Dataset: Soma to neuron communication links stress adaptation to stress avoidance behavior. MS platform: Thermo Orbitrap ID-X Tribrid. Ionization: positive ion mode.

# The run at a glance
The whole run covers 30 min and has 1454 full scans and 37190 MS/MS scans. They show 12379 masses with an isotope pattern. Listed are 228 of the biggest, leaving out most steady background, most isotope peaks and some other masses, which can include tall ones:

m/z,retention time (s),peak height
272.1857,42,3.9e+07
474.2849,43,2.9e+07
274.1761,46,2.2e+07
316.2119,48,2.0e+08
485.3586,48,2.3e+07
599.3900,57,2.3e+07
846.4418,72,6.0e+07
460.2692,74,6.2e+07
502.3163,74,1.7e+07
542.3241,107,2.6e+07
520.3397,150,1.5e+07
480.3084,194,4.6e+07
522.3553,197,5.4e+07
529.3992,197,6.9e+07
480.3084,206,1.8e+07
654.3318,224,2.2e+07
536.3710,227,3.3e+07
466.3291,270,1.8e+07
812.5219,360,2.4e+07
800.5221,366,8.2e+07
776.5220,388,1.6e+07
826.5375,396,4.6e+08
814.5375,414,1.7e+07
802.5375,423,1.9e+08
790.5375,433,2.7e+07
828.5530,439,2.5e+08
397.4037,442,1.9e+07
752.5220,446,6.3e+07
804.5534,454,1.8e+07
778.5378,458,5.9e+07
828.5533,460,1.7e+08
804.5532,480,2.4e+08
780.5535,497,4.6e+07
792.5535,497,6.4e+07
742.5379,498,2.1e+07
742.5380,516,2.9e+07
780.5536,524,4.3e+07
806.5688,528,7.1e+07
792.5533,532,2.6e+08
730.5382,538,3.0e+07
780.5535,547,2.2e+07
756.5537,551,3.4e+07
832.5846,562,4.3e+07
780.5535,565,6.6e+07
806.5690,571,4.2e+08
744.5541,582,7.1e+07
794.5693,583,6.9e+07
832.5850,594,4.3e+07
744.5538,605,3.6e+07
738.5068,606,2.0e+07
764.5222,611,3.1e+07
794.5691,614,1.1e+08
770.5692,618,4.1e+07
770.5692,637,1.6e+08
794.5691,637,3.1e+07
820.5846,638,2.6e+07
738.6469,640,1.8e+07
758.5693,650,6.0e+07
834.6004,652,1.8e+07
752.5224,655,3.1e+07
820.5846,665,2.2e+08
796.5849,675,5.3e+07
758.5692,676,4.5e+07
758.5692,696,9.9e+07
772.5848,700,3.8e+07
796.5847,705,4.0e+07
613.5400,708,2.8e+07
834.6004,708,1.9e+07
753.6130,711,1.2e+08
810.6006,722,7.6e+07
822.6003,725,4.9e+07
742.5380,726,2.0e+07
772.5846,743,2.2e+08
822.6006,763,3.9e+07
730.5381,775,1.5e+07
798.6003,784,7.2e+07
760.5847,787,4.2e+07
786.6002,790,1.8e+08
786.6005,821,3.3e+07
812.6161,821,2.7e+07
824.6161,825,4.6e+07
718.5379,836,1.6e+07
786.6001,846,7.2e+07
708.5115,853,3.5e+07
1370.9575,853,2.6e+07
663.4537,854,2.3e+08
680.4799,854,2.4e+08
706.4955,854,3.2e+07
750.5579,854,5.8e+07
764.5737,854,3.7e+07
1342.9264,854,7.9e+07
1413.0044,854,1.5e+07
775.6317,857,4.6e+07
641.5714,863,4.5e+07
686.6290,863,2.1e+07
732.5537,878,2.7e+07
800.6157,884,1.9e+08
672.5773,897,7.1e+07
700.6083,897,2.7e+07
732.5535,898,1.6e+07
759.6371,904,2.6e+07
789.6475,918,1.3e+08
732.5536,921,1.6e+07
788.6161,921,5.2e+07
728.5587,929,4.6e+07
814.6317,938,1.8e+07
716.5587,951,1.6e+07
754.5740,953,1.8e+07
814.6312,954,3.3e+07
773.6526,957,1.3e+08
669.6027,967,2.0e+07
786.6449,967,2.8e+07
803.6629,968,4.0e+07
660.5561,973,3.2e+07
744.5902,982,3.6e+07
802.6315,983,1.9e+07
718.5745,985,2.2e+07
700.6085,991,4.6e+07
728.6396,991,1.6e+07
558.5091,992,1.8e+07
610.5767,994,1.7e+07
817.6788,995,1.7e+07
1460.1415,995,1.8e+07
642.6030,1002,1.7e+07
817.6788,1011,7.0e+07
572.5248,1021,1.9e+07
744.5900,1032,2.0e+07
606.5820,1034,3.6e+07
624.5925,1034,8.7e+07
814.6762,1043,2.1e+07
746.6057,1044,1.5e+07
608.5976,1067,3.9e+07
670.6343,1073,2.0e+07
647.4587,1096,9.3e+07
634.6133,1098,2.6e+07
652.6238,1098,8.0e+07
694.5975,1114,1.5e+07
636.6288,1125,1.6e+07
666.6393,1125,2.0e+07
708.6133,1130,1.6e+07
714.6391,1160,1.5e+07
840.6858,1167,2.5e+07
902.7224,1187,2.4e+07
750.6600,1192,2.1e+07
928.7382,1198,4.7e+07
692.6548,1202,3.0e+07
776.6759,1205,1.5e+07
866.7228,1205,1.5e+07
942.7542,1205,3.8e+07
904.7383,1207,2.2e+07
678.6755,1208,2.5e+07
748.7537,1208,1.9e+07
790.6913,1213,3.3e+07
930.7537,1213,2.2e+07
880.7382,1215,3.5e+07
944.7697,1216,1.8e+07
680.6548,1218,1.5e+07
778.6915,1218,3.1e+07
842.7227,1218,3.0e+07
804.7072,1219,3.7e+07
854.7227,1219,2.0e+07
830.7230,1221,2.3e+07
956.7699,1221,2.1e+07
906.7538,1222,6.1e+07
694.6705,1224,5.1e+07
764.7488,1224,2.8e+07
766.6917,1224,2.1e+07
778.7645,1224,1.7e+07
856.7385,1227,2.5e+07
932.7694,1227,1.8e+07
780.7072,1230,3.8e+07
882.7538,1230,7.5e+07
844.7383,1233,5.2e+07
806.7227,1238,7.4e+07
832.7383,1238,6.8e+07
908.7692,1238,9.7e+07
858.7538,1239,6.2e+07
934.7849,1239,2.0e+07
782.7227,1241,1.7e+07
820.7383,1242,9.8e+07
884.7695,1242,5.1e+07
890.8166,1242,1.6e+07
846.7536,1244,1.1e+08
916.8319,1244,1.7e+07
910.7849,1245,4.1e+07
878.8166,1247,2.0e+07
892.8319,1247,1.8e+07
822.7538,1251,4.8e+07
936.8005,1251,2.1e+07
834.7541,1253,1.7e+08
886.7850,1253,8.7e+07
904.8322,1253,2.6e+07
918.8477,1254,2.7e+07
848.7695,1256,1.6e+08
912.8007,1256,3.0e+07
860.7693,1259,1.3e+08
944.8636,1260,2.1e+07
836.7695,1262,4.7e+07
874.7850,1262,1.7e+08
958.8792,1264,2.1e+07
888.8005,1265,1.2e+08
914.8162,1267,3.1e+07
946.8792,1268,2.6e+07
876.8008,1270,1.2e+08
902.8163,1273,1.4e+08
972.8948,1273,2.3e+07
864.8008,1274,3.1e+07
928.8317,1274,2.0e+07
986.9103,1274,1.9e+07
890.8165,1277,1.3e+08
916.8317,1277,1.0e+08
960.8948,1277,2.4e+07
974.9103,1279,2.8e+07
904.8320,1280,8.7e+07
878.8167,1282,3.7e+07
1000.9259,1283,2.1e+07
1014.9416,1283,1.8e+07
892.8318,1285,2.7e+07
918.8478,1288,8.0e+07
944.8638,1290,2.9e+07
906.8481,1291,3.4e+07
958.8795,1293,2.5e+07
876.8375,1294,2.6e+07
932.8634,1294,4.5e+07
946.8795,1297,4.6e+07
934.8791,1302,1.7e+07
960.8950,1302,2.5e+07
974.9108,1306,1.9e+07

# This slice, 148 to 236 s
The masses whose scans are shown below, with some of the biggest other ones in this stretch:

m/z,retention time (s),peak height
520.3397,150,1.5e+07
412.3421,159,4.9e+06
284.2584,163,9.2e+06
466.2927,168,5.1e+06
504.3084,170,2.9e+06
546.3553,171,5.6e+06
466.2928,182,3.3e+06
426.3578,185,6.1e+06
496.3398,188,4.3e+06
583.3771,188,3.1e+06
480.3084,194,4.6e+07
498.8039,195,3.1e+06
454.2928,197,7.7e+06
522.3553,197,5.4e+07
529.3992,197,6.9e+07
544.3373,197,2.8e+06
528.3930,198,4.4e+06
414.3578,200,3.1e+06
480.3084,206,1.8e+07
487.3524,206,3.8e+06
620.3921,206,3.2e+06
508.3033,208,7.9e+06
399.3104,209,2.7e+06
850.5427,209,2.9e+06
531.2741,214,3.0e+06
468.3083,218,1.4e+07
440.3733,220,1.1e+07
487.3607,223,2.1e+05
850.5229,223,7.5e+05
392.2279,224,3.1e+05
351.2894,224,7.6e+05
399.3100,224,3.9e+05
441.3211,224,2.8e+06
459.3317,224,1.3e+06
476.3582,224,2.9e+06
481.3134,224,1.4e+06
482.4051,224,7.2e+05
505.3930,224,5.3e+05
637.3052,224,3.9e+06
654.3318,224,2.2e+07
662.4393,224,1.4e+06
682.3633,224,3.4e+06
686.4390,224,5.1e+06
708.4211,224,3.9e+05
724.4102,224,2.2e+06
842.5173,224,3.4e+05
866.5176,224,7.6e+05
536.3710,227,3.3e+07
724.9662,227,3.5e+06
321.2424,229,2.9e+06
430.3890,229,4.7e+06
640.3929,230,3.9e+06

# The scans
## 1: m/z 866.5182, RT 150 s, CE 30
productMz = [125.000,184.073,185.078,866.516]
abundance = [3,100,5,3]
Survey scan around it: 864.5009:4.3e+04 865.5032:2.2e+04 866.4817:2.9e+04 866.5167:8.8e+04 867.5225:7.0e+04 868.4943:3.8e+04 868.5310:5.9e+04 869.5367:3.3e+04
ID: Tentative composition C46H77NO12P+.
Annotated peaks: 866.516 C46H77NO12P+ (precursor); 184.073 C5H15NO4P+
Candidates for C46H76NO12P [M+H]+, with the chance of each: CCC=CCC(O)C=CC=CC=CC=CC(O)C(O)CCCC(=O)OCC(COP(=O)([O-])OCC[N+](C)(C)C)OC(=O)CCCCCCCCc1oc(CCC)c(C)c1C: 0.22; CCC=CCC(O)C=CC=CC=CC=CC(O)C(O)CCCC(=O)OC(COC(=O)CCCCCCCCc1oc(CCC)c(C)c1C)COP(=O)([O-])OCC[N+](C)(C)C: 0.20; not listed: 0.58

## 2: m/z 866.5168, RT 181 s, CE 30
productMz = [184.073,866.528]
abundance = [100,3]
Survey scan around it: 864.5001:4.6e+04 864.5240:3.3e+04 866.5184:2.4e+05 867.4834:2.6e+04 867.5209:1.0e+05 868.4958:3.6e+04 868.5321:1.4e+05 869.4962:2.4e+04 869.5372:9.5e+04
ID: Tentative composition C46H77NO12P+.
Annotated peaks: 184.073 C5H15NO4P+
Candidates for C46H76NO12P [M+H]+, with the chance of each: CCC=CCC(O)C=CC=CC=CC=CC(O)C(O)CCCC(=O)OCC(COP(=O)([O-])OCC[N+](C)(C)C)OC(=O)CCCCCCCCc1oc(CCC)c(C)c1C: 0.22; CCC=CCC(O)C=CC=CC=CC=CC(O)C(O)CCCC(=O)OC(COC(=O)CCCCCCCCc1oc(CCC)c(C)c1C)COP(=O)([O-])OCC[N+](C)(C)C: 0.20; not listed: 0.58

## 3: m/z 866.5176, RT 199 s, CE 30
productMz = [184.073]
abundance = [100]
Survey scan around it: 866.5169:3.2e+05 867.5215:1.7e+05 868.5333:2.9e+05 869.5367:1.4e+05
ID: Tentative composition C46H77NO12P+.
Annotated peaks: 184.073 C5H15NO4P+
Candidates for C46H76NO12P [M+H]+, with the chance of each: CCC=CCC(O)C=CC=CC=CC=CC(O)C(O)CCCC(=O)OCC(COP(=O)([O-])OCC[N+](C)(C)C)OC(=O)CCCCCCCCc1oc(CCC)c(C)c1C: 0.22; CCC=CCC(O)C=CC=CC=CC=CC(O)C(O)CCCC(=O)OC(COC(=O)CCCCCCCCc1oc(CCC)c(C)c1C)COP(=O)([O-])OCC[N+](C)(C)C: 0.20; not listed: 0.58

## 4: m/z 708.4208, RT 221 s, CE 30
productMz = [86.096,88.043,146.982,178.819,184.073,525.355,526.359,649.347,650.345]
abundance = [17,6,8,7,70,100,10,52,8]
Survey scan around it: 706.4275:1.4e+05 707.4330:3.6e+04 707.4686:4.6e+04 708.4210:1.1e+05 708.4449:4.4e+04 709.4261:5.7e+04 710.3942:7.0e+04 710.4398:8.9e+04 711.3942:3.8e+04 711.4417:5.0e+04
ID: Tentative composition C36H64NNaO9P+.
Annotated peaks: 649.347 C33H55NaO9P+; 146.982 C2H5NaO4P+; 86.096 C5H12N+
Candidates for C36H64NO9P [M+Na]+, with the chance of each: CCCCCCCCCCCCCCCC(=O)OCC(COP(=O)([O-])OCC[N+](C)(C)C)OC(=O)CCCCCOc1ccccc1 (in silico): 0.13; not listed: 0.87

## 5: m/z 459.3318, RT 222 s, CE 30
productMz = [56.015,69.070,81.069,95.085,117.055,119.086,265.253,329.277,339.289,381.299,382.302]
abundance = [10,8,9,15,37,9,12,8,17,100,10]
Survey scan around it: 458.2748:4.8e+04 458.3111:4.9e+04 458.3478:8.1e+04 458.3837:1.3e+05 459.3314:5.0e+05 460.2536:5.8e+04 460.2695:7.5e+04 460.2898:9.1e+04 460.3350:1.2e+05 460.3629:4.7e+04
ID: Likely formula C25H46O7 ([M+H]+, ion C25H47O7+).
Annotated peaks: 381.299 C23H41O4+; 339.289 C21H39O3+; 119.086 C9H11+; 117.055 C5H9O3+; 95.085 C7H11+; 81.069 C6H9+; 69.070 C5H9+
Candidates for C25H46O7 [M+H]+, with the chance of each: CCCCCCCCCCCCCCCC(CC(=O)OC(CO)COC(C)=O)OC(C)=O: 0.09; not listed: 0.91

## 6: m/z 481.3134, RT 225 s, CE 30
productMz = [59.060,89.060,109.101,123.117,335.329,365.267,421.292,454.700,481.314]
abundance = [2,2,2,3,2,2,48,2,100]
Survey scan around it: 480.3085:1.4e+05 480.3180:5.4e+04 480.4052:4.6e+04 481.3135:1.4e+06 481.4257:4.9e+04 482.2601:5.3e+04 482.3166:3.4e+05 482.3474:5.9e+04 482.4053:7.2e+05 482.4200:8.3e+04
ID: Elutes with scan 5, and the two masses fit one molecule, C25H46O7, as [M+H]+ there and [M+Na]+ here. That would make the ion C25H46NaO7+.
Annotated peaks: 481.314 C25H46NaO7+ (precursor); 421.292 C23H42NaO5+; 365.267 C20H38NaO4+; 123.117 C9H15+; 109.101 C8H13+

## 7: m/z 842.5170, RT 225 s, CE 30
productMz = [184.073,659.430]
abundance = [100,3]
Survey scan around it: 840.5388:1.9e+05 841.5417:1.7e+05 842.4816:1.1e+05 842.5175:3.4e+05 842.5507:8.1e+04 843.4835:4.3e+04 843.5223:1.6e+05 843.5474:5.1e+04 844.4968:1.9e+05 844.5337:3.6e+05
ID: Tentative composition C44H77NO12P+.
Annotated peaks: 184.073 C5H15NO4P+
Candidates for C44H76NO12P [M+H]+, with the chance of each: CCCCCC(O)C=CC1C(O)CC(O)C1CC=CCC(=O)OCC(COP(=O)([O-])OCC[N+](C)(C)C)OC(=O)CCCCCCCCc1oc(CCC)c(C)c1C: 0.13; CCCCCC(O)C=CC1C(O)CC(O)C1CC=CCC(=O)OC(COC(=O)CCCCCCCCc1oc(CCC)c(C)c1C)COP(=O)([O-])OCC[N+](C)(C)C: 0.11; not listed: 0.76

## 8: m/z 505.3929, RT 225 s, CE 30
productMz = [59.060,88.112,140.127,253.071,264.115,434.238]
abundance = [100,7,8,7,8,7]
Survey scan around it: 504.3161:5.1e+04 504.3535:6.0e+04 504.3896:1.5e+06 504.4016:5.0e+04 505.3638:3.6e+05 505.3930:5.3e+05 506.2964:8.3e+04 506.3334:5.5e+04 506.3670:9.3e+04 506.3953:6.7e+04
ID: Small ions: 88.112 C5H14N+, 59.060 C2H7N2+.

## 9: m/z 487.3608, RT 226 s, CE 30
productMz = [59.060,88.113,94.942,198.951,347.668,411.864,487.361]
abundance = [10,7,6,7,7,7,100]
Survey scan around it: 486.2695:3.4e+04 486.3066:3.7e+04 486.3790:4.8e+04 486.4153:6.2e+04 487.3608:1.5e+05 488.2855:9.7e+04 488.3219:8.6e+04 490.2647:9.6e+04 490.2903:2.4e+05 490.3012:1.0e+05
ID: The ion is C25H52NaO7+. Another ion of the same compound would help confirm this.

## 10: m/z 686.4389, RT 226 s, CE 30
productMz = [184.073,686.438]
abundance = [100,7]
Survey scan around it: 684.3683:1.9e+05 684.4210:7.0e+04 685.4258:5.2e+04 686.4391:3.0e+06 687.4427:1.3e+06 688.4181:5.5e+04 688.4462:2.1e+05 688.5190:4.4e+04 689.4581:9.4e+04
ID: Probably PS O-30:4, C36H64NO9P, as [M+H]+.
Annotated peaks: 686.438 C36H65NO9P+ (precursor); 184.073 C5H15NO4P+

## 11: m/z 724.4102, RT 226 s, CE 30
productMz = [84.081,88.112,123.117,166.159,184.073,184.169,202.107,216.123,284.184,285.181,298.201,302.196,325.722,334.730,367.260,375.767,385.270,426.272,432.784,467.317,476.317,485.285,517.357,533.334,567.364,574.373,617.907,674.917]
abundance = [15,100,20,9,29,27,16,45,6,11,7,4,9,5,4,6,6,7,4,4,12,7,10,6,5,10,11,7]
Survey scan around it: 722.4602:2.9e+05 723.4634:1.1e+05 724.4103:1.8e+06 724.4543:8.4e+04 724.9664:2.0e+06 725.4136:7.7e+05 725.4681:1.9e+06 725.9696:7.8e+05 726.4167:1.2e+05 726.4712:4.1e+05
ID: Small ions: 166.159 C11H20N+, 123.117 C9H15+, 88.112 C5H14N+, 84.081 C5H10N+. The spectrum may be mixed.

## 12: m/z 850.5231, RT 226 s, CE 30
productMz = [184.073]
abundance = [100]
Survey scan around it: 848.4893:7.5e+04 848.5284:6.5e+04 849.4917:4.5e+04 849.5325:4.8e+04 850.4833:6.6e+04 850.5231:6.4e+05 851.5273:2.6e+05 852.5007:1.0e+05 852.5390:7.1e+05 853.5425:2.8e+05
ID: Tentative composition C46H77NO11P+.
Annotated peaks: 184.073 C5H15NO4P+

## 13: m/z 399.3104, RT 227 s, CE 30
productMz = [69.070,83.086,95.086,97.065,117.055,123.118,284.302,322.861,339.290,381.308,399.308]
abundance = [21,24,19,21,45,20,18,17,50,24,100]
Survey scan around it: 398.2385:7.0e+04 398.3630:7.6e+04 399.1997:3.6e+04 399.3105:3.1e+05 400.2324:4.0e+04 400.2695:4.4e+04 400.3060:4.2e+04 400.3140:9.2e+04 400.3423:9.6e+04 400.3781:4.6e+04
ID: Tentative composition C23H43O5+.
Annotated peaks: 399.308 C23H43O5+ (precursor); 339.290 C21H39O3+; 117.055 C5H9O3+; 97.065 C6H9O+; 95.086 C7H11+; 83.086 C6H11+; 69.070 C5H9+

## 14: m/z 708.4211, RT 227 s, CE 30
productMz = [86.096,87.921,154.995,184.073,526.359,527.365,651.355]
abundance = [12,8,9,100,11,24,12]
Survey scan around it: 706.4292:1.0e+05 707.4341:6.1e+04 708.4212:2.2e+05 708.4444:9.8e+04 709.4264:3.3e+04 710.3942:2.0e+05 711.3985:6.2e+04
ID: Comes out with scan 10, and together they fit one molecule, C36H64NO9P, as [M+H]+ there and [M+Na]+ here. The ion is then C36H64NNaO9P+.
Annotated peaks: 527.365 C33H52O3P+; 154.995 C4H4NaO5+; 86.096 C5H12N+

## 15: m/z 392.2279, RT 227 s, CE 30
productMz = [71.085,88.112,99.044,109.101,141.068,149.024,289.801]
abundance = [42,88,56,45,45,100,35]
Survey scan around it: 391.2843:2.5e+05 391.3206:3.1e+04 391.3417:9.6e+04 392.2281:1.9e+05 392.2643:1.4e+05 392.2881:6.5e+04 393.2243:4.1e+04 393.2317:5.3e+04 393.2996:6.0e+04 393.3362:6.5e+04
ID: Tentative composition C18H34NO8+. This scan alone may not settle the call. The spectrum may be mixed.
Annotated peaks: 149.024 C8H5O3+; 109.101 C8H13+; 99.044 C5H7O2+; 88.112 C5H14N+; 71.085 C5H11+

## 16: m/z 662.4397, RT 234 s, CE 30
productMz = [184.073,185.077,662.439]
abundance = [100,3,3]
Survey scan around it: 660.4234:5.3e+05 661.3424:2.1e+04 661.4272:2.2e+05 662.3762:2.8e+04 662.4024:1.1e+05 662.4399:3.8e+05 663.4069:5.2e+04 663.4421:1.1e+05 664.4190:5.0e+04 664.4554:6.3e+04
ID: Probably PS O-28:2, C34H64NO9P, as [M+H]+.
Annotated peaks: 662.439 C34H65NO9P+ (precursor); 184.073 C5H15NO4P+

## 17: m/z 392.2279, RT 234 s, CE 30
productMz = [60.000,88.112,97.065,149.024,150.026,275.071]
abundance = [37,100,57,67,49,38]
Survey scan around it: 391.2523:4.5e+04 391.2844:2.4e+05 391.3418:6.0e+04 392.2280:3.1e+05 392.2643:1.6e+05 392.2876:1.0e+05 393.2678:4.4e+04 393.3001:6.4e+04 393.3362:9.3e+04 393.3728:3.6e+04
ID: Tentative composition C18H34NO8+. This scan alone may not settle the call. The spectrum may be mixed.
Annotated peaks: 149.024 C8H5O3+; 97.065 C6H9O+; 88.112 C5H14N+

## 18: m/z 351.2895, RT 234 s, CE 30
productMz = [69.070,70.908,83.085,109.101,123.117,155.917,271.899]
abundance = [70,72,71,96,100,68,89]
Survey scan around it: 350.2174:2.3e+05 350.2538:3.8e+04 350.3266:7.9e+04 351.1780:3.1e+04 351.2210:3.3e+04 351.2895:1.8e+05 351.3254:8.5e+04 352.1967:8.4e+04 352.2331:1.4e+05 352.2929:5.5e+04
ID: Tentative composition C22H39O3+. The spectrum may be mixed.
Annotated peaks: 123.117 C9H15+; 109.101 C8H13+; 83.085 C6H11+; 69.070 C5H9+
Candidates for C22H38O3 [M+H]+, with the chance of each: CC(=O)OCCC1(C)CCC2C(C)(CCC3C(C)(C)CCCC32C)O1: 0.16; CCOC(=O)C1C(C)CCC2C1(C)CCC1C(C)(C)C(O)CCC12C: 0.07; not listed: 0.77

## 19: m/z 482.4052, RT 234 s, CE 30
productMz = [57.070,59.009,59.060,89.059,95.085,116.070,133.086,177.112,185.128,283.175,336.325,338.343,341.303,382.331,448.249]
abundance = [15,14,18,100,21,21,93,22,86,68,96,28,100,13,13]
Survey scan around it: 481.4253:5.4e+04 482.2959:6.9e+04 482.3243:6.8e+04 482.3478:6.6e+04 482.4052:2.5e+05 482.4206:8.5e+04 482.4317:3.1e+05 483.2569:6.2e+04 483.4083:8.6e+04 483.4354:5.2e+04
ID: The ion is C25H56NO7+. Class: Organooxygen compounds. This scan alone may not settle the call. The spectrum may be mixed.
Annotated peaks: 382.331 C23H44NO3+; 336.325 C22H42NO+; 283.175 C12H27O7+; 95.085 C7H11+; 57.070 C4H9+

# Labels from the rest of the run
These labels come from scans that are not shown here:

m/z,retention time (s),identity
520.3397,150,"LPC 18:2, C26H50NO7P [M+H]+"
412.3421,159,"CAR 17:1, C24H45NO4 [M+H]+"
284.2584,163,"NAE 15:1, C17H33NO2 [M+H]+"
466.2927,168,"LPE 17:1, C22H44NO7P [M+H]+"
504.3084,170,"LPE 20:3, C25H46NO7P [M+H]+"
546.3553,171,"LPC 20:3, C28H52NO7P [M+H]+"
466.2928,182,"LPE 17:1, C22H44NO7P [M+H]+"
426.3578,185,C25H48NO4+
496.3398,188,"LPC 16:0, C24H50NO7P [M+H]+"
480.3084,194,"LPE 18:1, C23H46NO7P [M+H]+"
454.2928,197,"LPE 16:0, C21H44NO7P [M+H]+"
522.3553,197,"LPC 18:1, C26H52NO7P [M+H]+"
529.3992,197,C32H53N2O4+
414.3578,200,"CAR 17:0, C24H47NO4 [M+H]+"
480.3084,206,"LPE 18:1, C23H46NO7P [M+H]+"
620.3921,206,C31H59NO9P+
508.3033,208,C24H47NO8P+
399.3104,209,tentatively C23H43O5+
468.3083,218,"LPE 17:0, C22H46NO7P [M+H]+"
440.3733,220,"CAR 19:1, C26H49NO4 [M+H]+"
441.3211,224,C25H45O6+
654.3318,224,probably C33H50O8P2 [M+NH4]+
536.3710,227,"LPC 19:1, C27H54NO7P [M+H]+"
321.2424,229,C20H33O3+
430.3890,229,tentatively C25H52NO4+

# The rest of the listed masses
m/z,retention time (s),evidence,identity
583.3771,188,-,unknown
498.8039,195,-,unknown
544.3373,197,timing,probably [M+Na]+ of the molecule that gives 522.3553 (LPC 18:1)
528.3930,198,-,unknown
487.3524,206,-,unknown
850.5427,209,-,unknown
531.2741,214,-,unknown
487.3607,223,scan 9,probably C25H52NaO7+
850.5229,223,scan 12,tentatively C46H77NO11P+
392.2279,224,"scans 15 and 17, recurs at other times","tentatively C18H34NO8+ (the spectrum may be mixed) (perhaps background, or a peak's tail)"
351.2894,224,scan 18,tentatively C22H39O3+ (the spectrum may be mixed)
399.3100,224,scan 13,tentatively C23H43O5+
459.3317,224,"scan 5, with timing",probably [M+H]+ of the molecule that gives 481.3134 (C25H46O7)
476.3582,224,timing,probably [M+NH4]+ of the molecule that gives 481.3134 (C25H46O7)
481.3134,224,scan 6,probably C25H46O7 [M+Na]+
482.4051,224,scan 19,probably C25H56NO7+ (the spectrum may be mixed)
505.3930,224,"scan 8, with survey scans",probably an isotope peak of 504.3895
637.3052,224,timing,probably [M+H]+ of the molecule that gives 654.3318 (C33H50O8P2)
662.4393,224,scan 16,"likely PS O-28:2, C34H64NO9P [M+H]+"
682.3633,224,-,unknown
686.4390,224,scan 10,"likely PS O-30:4, C36H64NO9P [M+H]+"
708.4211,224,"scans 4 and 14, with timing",probably [M+Na]+ of the molecule that gives 686.4390 (likely PS O-30:4)
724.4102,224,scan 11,unknown
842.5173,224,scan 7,tentatively C44H77NO12P+
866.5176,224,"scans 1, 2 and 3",tentatively C46H77NO12P+
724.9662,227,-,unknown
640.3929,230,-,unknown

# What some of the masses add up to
- At 197 s, 2 masses probably come from one molecule, LPC 18:1 (C26H52NO7P): 522.3553 [M+H]+ and 544.3373 [M+Na]+.
- At 224 s, 2 masses probably come from one molecule, likely PS O-30:4 (C36H64NO9P): 686.4390 [M+H]+ and 708.4211 [M+Na]+.
- At 224 s, 3 masses probably come from one molecule, C25H46O7: 481.3134 [M+Na]+, 459.3317 [M+H]+ and 476.3582 [M+NH4]+.
- At 224 s, 2 masses probably come from one molecule, C33H50O8P2: 654.3318 [M+NH4]+ and 637.3052 [M+H]+.